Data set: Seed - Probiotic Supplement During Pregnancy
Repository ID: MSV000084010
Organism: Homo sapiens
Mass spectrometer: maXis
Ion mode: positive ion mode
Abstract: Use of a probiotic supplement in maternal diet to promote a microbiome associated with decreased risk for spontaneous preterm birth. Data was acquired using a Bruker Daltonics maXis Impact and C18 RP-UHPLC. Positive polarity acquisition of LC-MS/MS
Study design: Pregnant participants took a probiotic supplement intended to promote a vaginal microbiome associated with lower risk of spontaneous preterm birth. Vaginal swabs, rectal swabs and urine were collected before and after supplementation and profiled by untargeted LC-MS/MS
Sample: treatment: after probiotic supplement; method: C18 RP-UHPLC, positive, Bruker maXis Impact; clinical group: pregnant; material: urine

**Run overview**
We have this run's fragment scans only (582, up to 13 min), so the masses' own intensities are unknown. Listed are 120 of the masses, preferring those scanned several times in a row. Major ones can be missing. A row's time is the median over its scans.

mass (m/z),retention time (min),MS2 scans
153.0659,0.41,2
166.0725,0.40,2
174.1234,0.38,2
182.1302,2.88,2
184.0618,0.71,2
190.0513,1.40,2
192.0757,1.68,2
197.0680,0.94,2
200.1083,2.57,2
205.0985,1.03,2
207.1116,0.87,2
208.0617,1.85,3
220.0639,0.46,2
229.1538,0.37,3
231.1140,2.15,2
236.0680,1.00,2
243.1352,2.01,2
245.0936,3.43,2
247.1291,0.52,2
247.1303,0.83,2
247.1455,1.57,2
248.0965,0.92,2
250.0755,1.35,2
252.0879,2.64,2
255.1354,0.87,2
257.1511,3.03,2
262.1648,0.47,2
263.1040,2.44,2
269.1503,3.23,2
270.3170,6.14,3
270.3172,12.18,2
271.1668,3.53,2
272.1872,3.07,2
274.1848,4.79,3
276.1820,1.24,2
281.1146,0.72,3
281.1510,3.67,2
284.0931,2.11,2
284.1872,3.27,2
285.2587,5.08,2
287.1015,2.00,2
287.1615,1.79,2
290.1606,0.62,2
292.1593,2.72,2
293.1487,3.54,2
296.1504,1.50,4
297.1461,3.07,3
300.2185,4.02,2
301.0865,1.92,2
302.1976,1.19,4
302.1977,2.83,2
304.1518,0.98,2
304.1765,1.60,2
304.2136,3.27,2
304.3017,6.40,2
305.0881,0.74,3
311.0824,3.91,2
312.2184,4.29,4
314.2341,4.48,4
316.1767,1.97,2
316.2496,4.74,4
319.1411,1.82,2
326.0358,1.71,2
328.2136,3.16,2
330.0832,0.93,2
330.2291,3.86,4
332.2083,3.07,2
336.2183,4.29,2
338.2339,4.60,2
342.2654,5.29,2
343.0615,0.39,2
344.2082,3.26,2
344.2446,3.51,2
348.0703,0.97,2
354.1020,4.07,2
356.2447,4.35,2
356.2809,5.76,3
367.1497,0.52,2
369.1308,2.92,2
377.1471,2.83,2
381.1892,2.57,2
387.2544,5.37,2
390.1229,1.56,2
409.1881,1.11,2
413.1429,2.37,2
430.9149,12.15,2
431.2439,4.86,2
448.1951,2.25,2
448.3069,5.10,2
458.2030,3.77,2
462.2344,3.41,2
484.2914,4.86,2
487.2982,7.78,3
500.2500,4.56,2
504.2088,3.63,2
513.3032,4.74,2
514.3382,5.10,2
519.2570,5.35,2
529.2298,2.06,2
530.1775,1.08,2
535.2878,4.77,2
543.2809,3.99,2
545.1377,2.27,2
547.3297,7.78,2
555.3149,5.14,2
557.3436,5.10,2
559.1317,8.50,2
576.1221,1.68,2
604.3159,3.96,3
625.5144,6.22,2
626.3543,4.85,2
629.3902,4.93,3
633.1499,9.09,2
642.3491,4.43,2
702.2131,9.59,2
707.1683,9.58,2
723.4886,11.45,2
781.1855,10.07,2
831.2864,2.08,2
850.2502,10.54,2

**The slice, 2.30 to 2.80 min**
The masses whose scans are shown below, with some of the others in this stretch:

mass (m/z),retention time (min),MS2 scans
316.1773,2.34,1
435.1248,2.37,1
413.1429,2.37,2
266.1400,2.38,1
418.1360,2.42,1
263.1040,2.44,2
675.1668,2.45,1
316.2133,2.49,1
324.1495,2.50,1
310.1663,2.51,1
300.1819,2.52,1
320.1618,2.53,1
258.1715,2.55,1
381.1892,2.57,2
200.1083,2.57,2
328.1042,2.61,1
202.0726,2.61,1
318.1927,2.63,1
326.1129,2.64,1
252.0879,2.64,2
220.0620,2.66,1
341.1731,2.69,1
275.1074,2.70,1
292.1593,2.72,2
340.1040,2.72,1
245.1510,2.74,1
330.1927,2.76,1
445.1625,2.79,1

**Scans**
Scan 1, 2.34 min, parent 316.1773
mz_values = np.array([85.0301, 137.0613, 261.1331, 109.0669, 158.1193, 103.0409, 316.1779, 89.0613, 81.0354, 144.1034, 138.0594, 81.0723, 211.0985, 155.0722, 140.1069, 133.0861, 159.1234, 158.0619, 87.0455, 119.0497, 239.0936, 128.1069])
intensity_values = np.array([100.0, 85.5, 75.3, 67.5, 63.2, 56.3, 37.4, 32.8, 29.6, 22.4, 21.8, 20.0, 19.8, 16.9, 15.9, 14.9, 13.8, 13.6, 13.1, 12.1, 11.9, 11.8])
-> CAR 8:2;O2, C15H25NO6, [M+H]+; acylcarnitine by its class-specific fragments.
Fragment ions: 81.0354 C5H5O+ | 85.0301 C4H5O2+ | 87.0455 C4H7O2+ | 89.0613 C4H9O2+ | 103.0409 C4H7O3+ | 109.0669 C7H9O+ | 119.0497 C8H7O+ | 128.1069 C7H14NO+ | 133.0861 C6H13O3+ | 137.0613 C8H9O2+ | 140.1069 C8H14NO+ | 144.1034 C7H14NO2+ | 155.0722 C8H11O3+ | 158.0619 C10H8NO+ | 158.1193 C8H16NO2+ | 211.0985 C11H15O4+ | 239.0936 C12H15O5+ | 316.1779 C15H26NO6+ (precursor)

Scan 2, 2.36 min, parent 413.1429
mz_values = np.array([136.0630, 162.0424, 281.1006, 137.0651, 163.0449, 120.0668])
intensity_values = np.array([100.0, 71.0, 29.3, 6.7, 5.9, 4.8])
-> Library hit: N6-Threonylcarbamoyladenosine; C15H20N6O8; [M+H]+; OC(=O)C(NC(=O)Nc1ncnc2c1ncn2C1OC(CO)C(O)C1O)C(C)O. (Nucleosides, nucleotides, and analogues / Purine nucleosides).
Fragment ions: 120.0668 C4H10NO3+ from *NC(C(=O)O)C(C)O | 136.0630 C5H6N5+ protonated adenine

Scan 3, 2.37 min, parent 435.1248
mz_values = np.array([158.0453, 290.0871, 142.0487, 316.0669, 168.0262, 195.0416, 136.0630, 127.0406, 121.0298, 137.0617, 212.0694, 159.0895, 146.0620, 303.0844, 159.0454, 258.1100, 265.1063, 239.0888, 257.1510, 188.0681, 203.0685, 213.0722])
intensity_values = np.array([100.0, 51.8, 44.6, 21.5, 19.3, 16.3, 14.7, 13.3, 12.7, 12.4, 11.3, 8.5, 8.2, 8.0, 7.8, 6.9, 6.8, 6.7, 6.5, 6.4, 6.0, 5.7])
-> Elutes with scan 2, and the two masses fit one molecule, C15H20N6O8, as [M+H]+ there and [M+Na]+ here. [M+Na]+ of C15H20N6O8, probably N6-Threonylcarbamoyladenosine, CC(O)C(NC(=O)Nc1ncnc2c1ncn2C1OC(CO)C(O)C1O)C(=O)O. (p = 0.73). Likely class: Purine nucleosides.
Chance of each structure for C15H20N6O8 [M+Na]+: N6-Threonylcarbamoyladenosine, CC(O)C(NC(=O)Nc1ncnc2c1ncn2C1OC(CO)C(O)C1O)C(=O)O, p=0.73 | none of these, p=0.27
Fragment ions: 121.0298 C7H5O2+ | 127.0406 C6H7O3+ | 136.0630 C5H6N5+ protonated adenine | 137.0617 C8H9O2+ | 142.0487 C4H9NNaO3+ | 146.0620 C9H8NO+ | 159.0454 C10H7O2+ | 188.0681 C6H10N3O4+ | 316.0669 C11H11N5NaO5+

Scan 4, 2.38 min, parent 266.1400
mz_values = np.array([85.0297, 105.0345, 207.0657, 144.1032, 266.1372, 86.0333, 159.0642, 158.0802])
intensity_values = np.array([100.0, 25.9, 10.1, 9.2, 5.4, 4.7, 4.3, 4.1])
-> Ion formula C14H20NO4+; adduct and structure open. (p = 1.00). Likely class: Benzene and substituted derivatives.
Fragment ions: 85.0297 C4H5O2+ | 105.0345 C7H5O+ | 144.1032 C7H14NO2+ | 207.0657 C11H11O4+

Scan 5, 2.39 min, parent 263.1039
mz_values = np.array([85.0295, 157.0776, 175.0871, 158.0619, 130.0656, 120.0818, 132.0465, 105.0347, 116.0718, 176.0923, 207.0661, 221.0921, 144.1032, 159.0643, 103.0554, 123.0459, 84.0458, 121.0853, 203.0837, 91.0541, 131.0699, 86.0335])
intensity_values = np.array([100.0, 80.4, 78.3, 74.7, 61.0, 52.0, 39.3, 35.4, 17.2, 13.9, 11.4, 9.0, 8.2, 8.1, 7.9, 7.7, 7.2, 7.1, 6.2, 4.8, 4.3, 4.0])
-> Likely formula C13H14N2O4 ([M+H]+, ion C13H15N2O4+). (p = 0.99).
Fragment ions: 84.0458 C4H6NO+ | 85.0295 C4H5O2+ | 91.0541 C7H7+ | 103.0554 C8H7+ | 105.0347 C7H5O+ | 116.0718 C5H10NO2+ | 120.0818 C8H10N+ | 123.0459 C7H7O2+ | 130.0656 C9H8N+ | 132.0465 C8H6NO+ | 157.0776 C10H9N2+ | 158.0619 C10H8NO+ | 175.0871 C10H11N2O+ | 203.0837 C11H11N2O2+ | 207.0661 C11H11O4+ | 221.0921 C11H13N2O3+

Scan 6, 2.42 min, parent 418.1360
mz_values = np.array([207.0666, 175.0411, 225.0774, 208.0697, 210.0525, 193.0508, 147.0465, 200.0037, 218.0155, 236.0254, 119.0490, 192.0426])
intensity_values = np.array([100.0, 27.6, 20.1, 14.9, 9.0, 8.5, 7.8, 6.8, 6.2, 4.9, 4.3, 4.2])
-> [M+NH4]+ of C17H20O11; a weak lead is Sinapic acid glucuronide, COc1cc(C=CC(=O)O)cc(OC)c1OC1OC(C(=O)O)C(O)C(O)C1O or something close to it. (p = 0.52). Likely class: Organooxygen compounds.
Chance of each structure for C17H20O11 [M+NH4]+: Sinapic acid glucuronide, COc1cc(C=CC(=O)O)cc(OC)c1OC1OC(C(=O)O)C(O)C(O)C1O, p=0.11 | none of these, p=0.89
Fragment ions: 119.0490 C8H7O+ | 147.0465 C9H7O2+ | 175.0411 C10H7O3+ | 193.0508 C10H9O4+ | 200.0037 C3H6NO9+ | 207.0666 C11H11O4+ | 225.0774 C11H13O5+

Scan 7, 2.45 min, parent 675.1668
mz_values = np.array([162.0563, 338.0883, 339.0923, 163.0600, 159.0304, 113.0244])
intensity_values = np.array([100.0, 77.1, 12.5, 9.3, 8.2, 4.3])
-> Best ion formula, uncertain: C30H31N2O16+. (p = 0.67).
Fragment ions: 113.0244 C5H5O3+ | 159.0304 C6H7O5+ | 162.0563 C9H8NO2+ | 338.0883 C15H16NO8+

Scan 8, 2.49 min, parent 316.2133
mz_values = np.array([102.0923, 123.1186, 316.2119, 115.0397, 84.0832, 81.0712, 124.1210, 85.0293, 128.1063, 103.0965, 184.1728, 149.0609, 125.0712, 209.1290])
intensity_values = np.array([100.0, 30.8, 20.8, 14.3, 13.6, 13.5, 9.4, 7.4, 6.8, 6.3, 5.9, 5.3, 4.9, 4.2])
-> Likely formula C16H29NO5 ([M+H]+, ion C16H30NO5+). (p = 0.89). Likely class: Fatty Acyls.
Chance of each structure for C16H29NO5 [M+H]+: COC(=O)CCC(=O)OCCN1C(C)(C)CC(O)CC1(C)C, p=0.11 | CC1(C)CC(OC(=O)CCCC(=O)O)CC(C)(C)N1CCO (in silico), p=0.03 | COC(=O)CCC(=O)OC1CC(C)(C)N(CCO)C(C)(C)C1 (in silico), p=0.03 | none of these, p=0.83
Fragment ions: 81.0712 C6H9+ | 85.0293 C4H5O2+ | 102.0923 C5H12NO+ | 115.0397 C5H7O3+ | 123.1186 C9H15+ | 149.0609 C9H9O2+ | 316.2119 C16H30NO5+ (precursor)

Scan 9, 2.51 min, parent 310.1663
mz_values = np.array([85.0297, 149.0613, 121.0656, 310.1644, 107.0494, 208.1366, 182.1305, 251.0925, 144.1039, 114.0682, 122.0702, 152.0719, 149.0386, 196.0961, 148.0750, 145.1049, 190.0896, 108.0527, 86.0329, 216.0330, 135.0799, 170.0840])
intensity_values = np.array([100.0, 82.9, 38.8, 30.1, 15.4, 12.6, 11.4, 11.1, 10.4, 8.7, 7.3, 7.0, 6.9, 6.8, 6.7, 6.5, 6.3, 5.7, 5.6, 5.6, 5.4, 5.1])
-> Ion formula C16H24NO5+; adduct and structure open. (p = 0.94).
Fragment ions: 85.0297 C4H5O2+ | 107.0494 C7H7O+ | 121.0656 C8H9O+ | 144.1039 C7H14NO2+ | 149.0613 C9H9O2+ | 152.0719 C8H10NO2+ | 170.0840 C8H12NO3+ | 208.1366 C12H18NO2+ | 251.0925 C13H15O5+ | 310.1644 C16H24NO5+ (precursor)

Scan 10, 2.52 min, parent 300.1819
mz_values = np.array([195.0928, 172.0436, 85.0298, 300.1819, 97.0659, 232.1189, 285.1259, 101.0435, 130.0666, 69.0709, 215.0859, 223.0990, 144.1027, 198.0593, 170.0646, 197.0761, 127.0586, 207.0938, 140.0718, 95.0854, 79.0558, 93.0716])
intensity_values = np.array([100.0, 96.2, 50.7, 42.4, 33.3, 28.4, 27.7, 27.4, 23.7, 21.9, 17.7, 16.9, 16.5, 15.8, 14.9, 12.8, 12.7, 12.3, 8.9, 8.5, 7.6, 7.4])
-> Lipid: CAR 8:2;O (C15H25NO5, [M+H]+).
Fragment ions: 69.0709 C5H9+ | 79.0558 C6H7+ | 85.0298 C4H5O2+ | 93.0716 C7H9+ | 95.0854 C7H11+ | 97.0659 C6H9O+ | 130.0666 C9H8N+ | 140.0718 C7H10NO2+ | 144.1027 C7H14NO2+ | 223.0990 C12H15O4+ | 232.1189 C10H18NO5+ | 300.1819 C15H26NO5+ (precursor)

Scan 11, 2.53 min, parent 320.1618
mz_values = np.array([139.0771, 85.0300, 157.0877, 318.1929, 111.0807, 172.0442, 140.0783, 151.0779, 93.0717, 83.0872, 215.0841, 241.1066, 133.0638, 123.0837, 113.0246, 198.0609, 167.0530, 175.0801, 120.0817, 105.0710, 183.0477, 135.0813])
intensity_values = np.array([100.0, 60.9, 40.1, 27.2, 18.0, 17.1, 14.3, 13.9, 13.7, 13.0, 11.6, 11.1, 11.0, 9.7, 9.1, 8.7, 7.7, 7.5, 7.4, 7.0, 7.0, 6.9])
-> Best ion formula, uncertain: C16H22N3O4+. The call may need more than this one scan. (p = 0.58).
Chance of each structure for C16H21N3O4 [M+H]+: Phe-Pro-Gly, NC(Cc1ccccc1)C(=O)N1CCCC1C(=O)NCC(=O)O, p=0.37 | none of these, p=0.63
Fragment ions: 83.0872 C6H11+ | 85.0300 C4H5O2+ | 93.0717 C7H9+ | 105.0710 C8H9+ | 111.0807 C7H11O+ | 113.0246 C5H5O3+ | 120.0817 C8H10N+ | 135.0813 C9H11O+ | 139.0771 C8H11O2+ | 151.0779 C9H11O2+ | 157.0877 C8H13O3+ | 215.0841 C12H11N2O2+

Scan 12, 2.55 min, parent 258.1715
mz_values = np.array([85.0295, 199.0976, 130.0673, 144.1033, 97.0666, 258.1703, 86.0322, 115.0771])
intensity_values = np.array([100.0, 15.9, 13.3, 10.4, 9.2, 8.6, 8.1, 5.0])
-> Level 3: CAR 6:1 | C13H23NO4 | [M+H]+.
Fragment ions: 85.0295 C4H5O2+ | 97.0666 C6H9O+ | 115.0771 C6H11O2+ | 130.0673 C9H8N+ | 144.1033 C7H14NO2+ | 199.0976 C10H15O4+ | 258.1703 C13H24NO4+ (precursor)

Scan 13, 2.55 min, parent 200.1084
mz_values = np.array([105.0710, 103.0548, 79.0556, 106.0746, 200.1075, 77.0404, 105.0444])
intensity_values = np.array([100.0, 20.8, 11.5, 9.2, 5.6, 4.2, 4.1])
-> Ion formula C13H14NO+; adduct and structure open. (p = 0.99).
Fragment ions: 77.0404 C6H5+ | 79.0556 C6H7+ | 103.0548 C8H7+ | 105.0710 C8H9+ | 200.1075 C13H14NO+ (precursor)

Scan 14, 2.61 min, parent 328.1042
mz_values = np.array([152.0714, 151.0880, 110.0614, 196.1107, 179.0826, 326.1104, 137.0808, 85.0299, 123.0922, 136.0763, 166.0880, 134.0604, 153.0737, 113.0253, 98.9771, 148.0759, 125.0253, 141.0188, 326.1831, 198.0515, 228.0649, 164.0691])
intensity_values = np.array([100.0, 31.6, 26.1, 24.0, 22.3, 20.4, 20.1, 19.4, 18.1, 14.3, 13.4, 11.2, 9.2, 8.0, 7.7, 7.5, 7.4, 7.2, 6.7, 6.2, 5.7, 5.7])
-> [M+H]+ of C14H17NO8; probably Acetaminophen glucuronide, CC(=O)Nc1ccc(OC2OC(C(=O)O)C(O)C(O)C2O)cc1 or a near isomer. (p = 0.72). Likely class: Organooxygen compounds.
Chance of each structure for C14H17NO8 [M+H]+: Acetaminophen glucuronide, CC(=O)Nc1ccc(OC2OC(C(=O)O)C(O)C(O)C2O)cc1, p=0.26 | CC(=O)Nc1ccccc1OC1OC(C(=O)O)C(O)C(O)C1O, p=0.04 | none of these, p=0.70
Fragment ions: 85.0299 C4H5O2+ | 110.0614 C6H8NO+ | 113.0253 C5H5O3+ | 125.0253 C6H5O3+ | 134.0604 C8H8NO+ | 136.0763 C8H10NO+ | 137.0808 C5H13O4+ | 141.0188 C6H5O4+ | 148.0759 C9H10NO+ | 152.0714 C8H10NO2+ | 166.0880 C9H12NO2+

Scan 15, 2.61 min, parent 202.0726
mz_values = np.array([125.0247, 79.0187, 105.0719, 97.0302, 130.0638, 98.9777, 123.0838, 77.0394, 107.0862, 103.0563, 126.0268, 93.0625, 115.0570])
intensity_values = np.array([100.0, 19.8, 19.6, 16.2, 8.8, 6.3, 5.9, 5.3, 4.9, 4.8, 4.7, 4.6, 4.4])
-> Best ion formula, uncertain: C8H12NO5+. (p = 0.65).
Fragment ions: 77.0394 C6H5+ | 79.0187 C5H3O+ | 97.0302 C5H5O2+ | 125.0247 C6H5O3+

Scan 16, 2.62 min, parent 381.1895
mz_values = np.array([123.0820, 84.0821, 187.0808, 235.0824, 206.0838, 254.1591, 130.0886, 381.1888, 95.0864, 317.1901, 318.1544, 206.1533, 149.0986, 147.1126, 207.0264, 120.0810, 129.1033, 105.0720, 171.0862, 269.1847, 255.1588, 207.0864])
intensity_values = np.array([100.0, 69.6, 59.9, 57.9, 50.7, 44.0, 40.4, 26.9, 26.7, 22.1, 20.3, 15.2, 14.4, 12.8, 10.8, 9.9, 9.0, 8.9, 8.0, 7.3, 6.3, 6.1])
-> Small ions: 149.0986 C10H13O+, 130.0886 C6H12NO2+, 105.0720 C8H9+, 95.0864 C7H11+, 84.0821 C5H10N+. Possible markers: 84.0821 (lysine or pipecolate immonium).

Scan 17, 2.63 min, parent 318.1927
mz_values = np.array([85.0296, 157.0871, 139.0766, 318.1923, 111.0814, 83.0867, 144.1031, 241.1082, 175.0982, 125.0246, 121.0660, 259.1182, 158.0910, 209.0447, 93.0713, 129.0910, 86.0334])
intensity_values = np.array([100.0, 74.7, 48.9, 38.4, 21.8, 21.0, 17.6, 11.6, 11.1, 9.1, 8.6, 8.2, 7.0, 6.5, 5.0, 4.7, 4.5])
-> Lipid: CAR 8:1;O2 (C15H27NO6, [M+H]+).
Fragment ions: 83.0867 C6H11+ | 85.0296 C4H5O2+ | 93.0713 C7H9+ | 111.0814 C7H11O+ | 121.0660 C8H9O+ | 125.0246 C6H5O3+ | 129.0910 C7H13O2+ | 139.0766 C8H11O2+ | 144.1031 C7H14NO2+ | 157.0871 C8H13O3+ | 175.0982 C8H15O4+ | 241.1082 C12H17O5+ | 259.1182 C12H19O6+ | 318.1923 C15H28NO6+ (precursor)

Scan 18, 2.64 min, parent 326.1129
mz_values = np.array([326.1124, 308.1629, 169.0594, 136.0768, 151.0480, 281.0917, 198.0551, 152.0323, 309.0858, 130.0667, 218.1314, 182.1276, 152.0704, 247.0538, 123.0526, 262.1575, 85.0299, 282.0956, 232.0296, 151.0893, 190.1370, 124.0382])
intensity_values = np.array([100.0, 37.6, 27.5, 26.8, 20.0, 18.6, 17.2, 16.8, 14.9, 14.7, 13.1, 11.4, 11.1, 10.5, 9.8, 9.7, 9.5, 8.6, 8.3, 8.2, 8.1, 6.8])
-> Ion formula C15H17N3NaO4+; adduct and structure open. (p = 0.96). Likely class: Carboxylic acids and derivatives. A better scan would help confirm this.
Fragment ions: 85.0299 C4H5O2+ | 123.0526 C4H8N2NaO+ | 124.0382 C4H7NNaO2+ | 130.0667 C9H8N+ | 136.0768 C8H10NO+ | 151.0480 C5H8N2NaO2+ | 152.0323 C5H7NNaO3+ | 152.0704 C6H11NNaO2+ | 169.0594 C5H10N2NaO3+ | 190.1370 C11H16N3+ | 218.1314 C12H16N3O+ | 281.0917 C14H14N2NaO3+ | 309.0858 C15H14N2NaO4+ | 326.1124 C15H17N3NaO4+ (precursor)

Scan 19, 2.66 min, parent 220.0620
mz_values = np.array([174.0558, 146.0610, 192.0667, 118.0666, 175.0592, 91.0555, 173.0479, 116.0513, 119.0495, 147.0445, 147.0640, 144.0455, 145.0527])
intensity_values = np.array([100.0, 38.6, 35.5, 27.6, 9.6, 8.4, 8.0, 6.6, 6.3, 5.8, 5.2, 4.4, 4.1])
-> Likely formula C11H9NO4 ([M+H]+, ion C11H10NO4+). (p = 1.00).
Chance of each structure for C11H9NO4 [M+H]+: 4-hydroxy-8-methoxyquinoline-2-carboxylic acid, COc1cccc2c(O)cc(C(=O)O)nc12, p=0.40 | 2-(8-hydroxy-4-oxo-1H-quinolin-2-yl)acetic acid, O=C(O)Cc1cc(=O)c2cccc(O)c2[nH]1, p=0.04 | none of these, p=0.56
Fragment ions: 91.0555 C7H7+ | 116.0513 C8H6N+ | 118.0666 C8H8N+ | 119.0495 C8H7O+ | 144.0455 C9H6NO+ | 146.0610 C9H8NO+ | 147.0445 C9H7O2+ | 174.0558 C10H8NO2+ | 192.0667 C10H10NO3+

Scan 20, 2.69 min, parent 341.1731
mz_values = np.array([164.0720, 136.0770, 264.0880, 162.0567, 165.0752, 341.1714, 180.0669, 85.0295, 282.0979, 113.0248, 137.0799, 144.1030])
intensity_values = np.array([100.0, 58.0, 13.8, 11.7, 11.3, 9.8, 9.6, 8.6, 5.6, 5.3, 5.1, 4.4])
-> Small ions: 113.0248 C5H5O3+, 85.0295 C4H5O2+. Tentative formulas, best first: C16H25N2O6+ 0.27.

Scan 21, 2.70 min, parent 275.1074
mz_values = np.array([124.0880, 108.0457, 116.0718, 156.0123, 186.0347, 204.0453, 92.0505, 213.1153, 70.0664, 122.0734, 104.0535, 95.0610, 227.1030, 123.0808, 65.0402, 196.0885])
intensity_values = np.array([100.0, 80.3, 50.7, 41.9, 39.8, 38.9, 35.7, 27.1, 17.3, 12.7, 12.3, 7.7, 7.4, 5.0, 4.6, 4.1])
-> Small ions: 116.0718 C5H10NO2+, 95.0610 C5H7N2+, 92.0505 C6H6N+, 70.0664 C4H8N+. Possible markers: 70.0664 (proline immonium). Tentative formulas, best first: C11H19N2O4S+ 0.41.

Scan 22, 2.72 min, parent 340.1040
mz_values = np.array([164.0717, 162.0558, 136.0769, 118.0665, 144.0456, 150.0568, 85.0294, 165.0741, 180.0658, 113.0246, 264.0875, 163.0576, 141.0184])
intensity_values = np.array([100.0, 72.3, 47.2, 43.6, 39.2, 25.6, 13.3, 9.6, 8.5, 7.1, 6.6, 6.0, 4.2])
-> Likely formula C15H17NO8 ([M+H]+, ion C15H18NO8+). (p = 0.74).
Fragment ions: 85.0294 C4H5O2+ | 113.0246 C5H5O3+ | 118.0665 C8H8N+ | 136.0769 C8H10NO+ | 141.0184 C6H5O4+ | 144.0456 C9H6NO+ | 150.0568 C8H8NO2+ | 162.0558 C9H8NO2+ | 164.0717 C9H10NO2+ | 180.0658 C9H10NO3+ | 264.0875 C13H14NO5+

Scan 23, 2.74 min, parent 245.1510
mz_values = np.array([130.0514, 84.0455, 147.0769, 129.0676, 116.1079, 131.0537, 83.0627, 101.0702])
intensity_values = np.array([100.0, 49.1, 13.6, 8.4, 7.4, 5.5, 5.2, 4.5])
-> C11H20N2O4, [M+H]+, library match (level 2). SMILES O=C(CCCCC)NC(CCC(N)=O)C(=O)O No standard was run, so an isomer is possible.
Fragment ions: 84.0455 C4H6NO+ | 116.1079 C6H14NO+ from *NC(=O)CCCCC | 129.0676 C5H9N2O2+ | 130.0514 C5H8NO3+ from *C(CCC(N)=O)C(=O)O | 147.0769 C5H11N2O3+ from *NC(CCC(N)=O)C(=O)O

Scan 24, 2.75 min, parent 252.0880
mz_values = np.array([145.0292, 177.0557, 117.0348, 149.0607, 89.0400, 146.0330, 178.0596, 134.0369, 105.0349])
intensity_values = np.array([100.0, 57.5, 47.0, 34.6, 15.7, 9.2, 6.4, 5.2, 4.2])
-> Ion formula C12H14NO5+; adduct and structure open. (p = 0.99).
Fragment ions: 89.0400 C7H5+ | 105.0349 C7H5O+ | 117.0348 C8H5O+ | 145.0292 C9H5O2+ | 149.0607 C9H9O2+ | 177.0557 C10H9O3+

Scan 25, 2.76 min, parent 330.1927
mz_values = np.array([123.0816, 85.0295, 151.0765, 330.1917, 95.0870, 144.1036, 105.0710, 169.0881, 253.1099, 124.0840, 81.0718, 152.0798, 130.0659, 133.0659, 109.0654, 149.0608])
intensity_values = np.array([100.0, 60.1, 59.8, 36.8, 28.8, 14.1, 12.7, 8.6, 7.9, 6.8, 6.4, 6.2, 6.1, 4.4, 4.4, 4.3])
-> CAR 9:2;O2, C16H27NO6, [M+H]+; acylcarnitine by its class-specific fragments.
Fragment ions: 81.0718 C6H9+ | 85.0295 C4H5O2+ | 95.0870 C7H11+ | 105.0710 C8H9+ | 109.0654 C7H9O+ | 123.0816 C8H11O+ | 130.0659 C9H8N+ | 133.0659 C9H9O+ | 144.1036 C7H14NO2+ | 149.0608 C9H9O2+ | 151.0765 C9H11O2+ | 169.0881 C9H13O3+ | 253.1099 C13H17O5+ | 330.1917 C16H28NO6+ (precursor)

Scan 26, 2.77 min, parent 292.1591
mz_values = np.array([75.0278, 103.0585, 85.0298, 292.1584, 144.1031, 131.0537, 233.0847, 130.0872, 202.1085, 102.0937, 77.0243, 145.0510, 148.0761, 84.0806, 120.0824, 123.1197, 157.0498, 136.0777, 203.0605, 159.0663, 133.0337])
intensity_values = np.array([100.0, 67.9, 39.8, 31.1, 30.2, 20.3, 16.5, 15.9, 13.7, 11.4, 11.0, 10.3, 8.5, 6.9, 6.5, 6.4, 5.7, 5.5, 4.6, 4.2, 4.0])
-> Best ion formula, uncertain: C13H26NO4S+. (p = 0.76).
Fragment ions: 75.0278 C3H7S+ | 77.0243 C2H5O3+ | 84.0806 C5H10N+ | 85.0298 C4H5O2+ | 103.0585 C5H11S+ | 120.0824 C8H10N+ | 130.0872 C6H12NO2+ | 131.0537 C6H11OS+ | 133.0337 C5H9O2S+ | 136.0777 C8H10NO+ | 144.1031 C7H14NO2+ | 145.0510 C6H9O4+ | 148.0761 C9H10NO+ | 157.0498 C7H9O4+ | 159.0663 C7H11O4+ | 202.1085 C9H16NO4+ | 233.0847 C10H17O4S+ | 292.1584 C13H26NO4S+ (precursor)

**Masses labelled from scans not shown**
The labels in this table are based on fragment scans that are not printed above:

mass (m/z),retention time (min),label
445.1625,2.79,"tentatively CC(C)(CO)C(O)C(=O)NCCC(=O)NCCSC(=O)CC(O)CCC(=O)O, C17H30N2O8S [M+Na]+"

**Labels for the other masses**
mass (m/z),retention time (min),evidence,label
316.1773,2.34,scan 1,"CAR 8:2;O2, C15H25NO6 [M+H]+"
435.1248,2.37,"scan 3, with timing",probably [M+Na]+ of the molecule that gives 413.1429 (putatively N6-Threonylcarbamoyladenosine)
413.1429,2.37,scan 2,"putatively N6-Threonylcarbamoyladenosine, C15H20N6O8 [M+H]+"
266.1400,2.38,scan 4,C14H20NO4+
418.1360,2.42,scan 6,"tentatively Sinapic acid glucuronide or an isomer, C17H20O11 [M+NH4]+"
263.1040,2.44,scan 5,probably C13H14N2O4 [M+H]+
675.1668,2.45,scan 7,tentatively C30H31N2O16+
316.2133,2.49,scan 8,probably C16H29NO5 [M+H]+
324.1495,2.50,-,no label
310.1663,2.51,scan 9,C16H24NO5+
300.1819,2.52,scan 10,"CAR 8:2;O, C15H25NO5 [M+H]+"
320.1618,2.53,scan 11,tentatively C16H22N3O4+
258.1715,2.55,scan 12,"CAR 6:1, C13H23NO4 [M+H]+"
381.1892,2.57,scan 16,no label
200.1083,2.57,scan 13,C13H14NO+
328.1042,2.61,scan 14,"likely Acetaminophen glucuronide or an isomer, C14H17NO8 [M+H]+"
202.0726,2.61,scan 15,tentatively C8H12NO5+
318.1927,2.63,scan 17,"CAR 8:1;O2, C15H27NO6 [M+H]+"
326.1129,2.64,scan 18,probably C15H17N3NaO4+
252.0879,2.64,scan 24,C12H14NO5+
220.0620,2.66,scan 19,probably C11H9NO4 [M+H]+
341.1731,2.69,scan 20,no label
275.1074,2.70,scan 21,no label
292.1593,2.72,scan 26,tentatively C13H26NO4S+
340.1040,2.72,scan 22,probably C15H17NO8 [M+H]+
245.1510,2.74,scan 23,"putatively CCCCCC(=O)NC(CCC(N)=O)C(=O)O, C11H20N2O4 [M+H]+"
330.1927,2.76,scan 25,"CAR 9:2;O2, C16H27NO6 [M+H]+"

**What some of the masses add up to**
- At 2.37 min, 2 masses probably come from one molecule, putatively N6-Threonylcarbamoyladenosine (C15H20N6O8): 413.1429 [M+H]+ and 435.1248 [M+Na]+.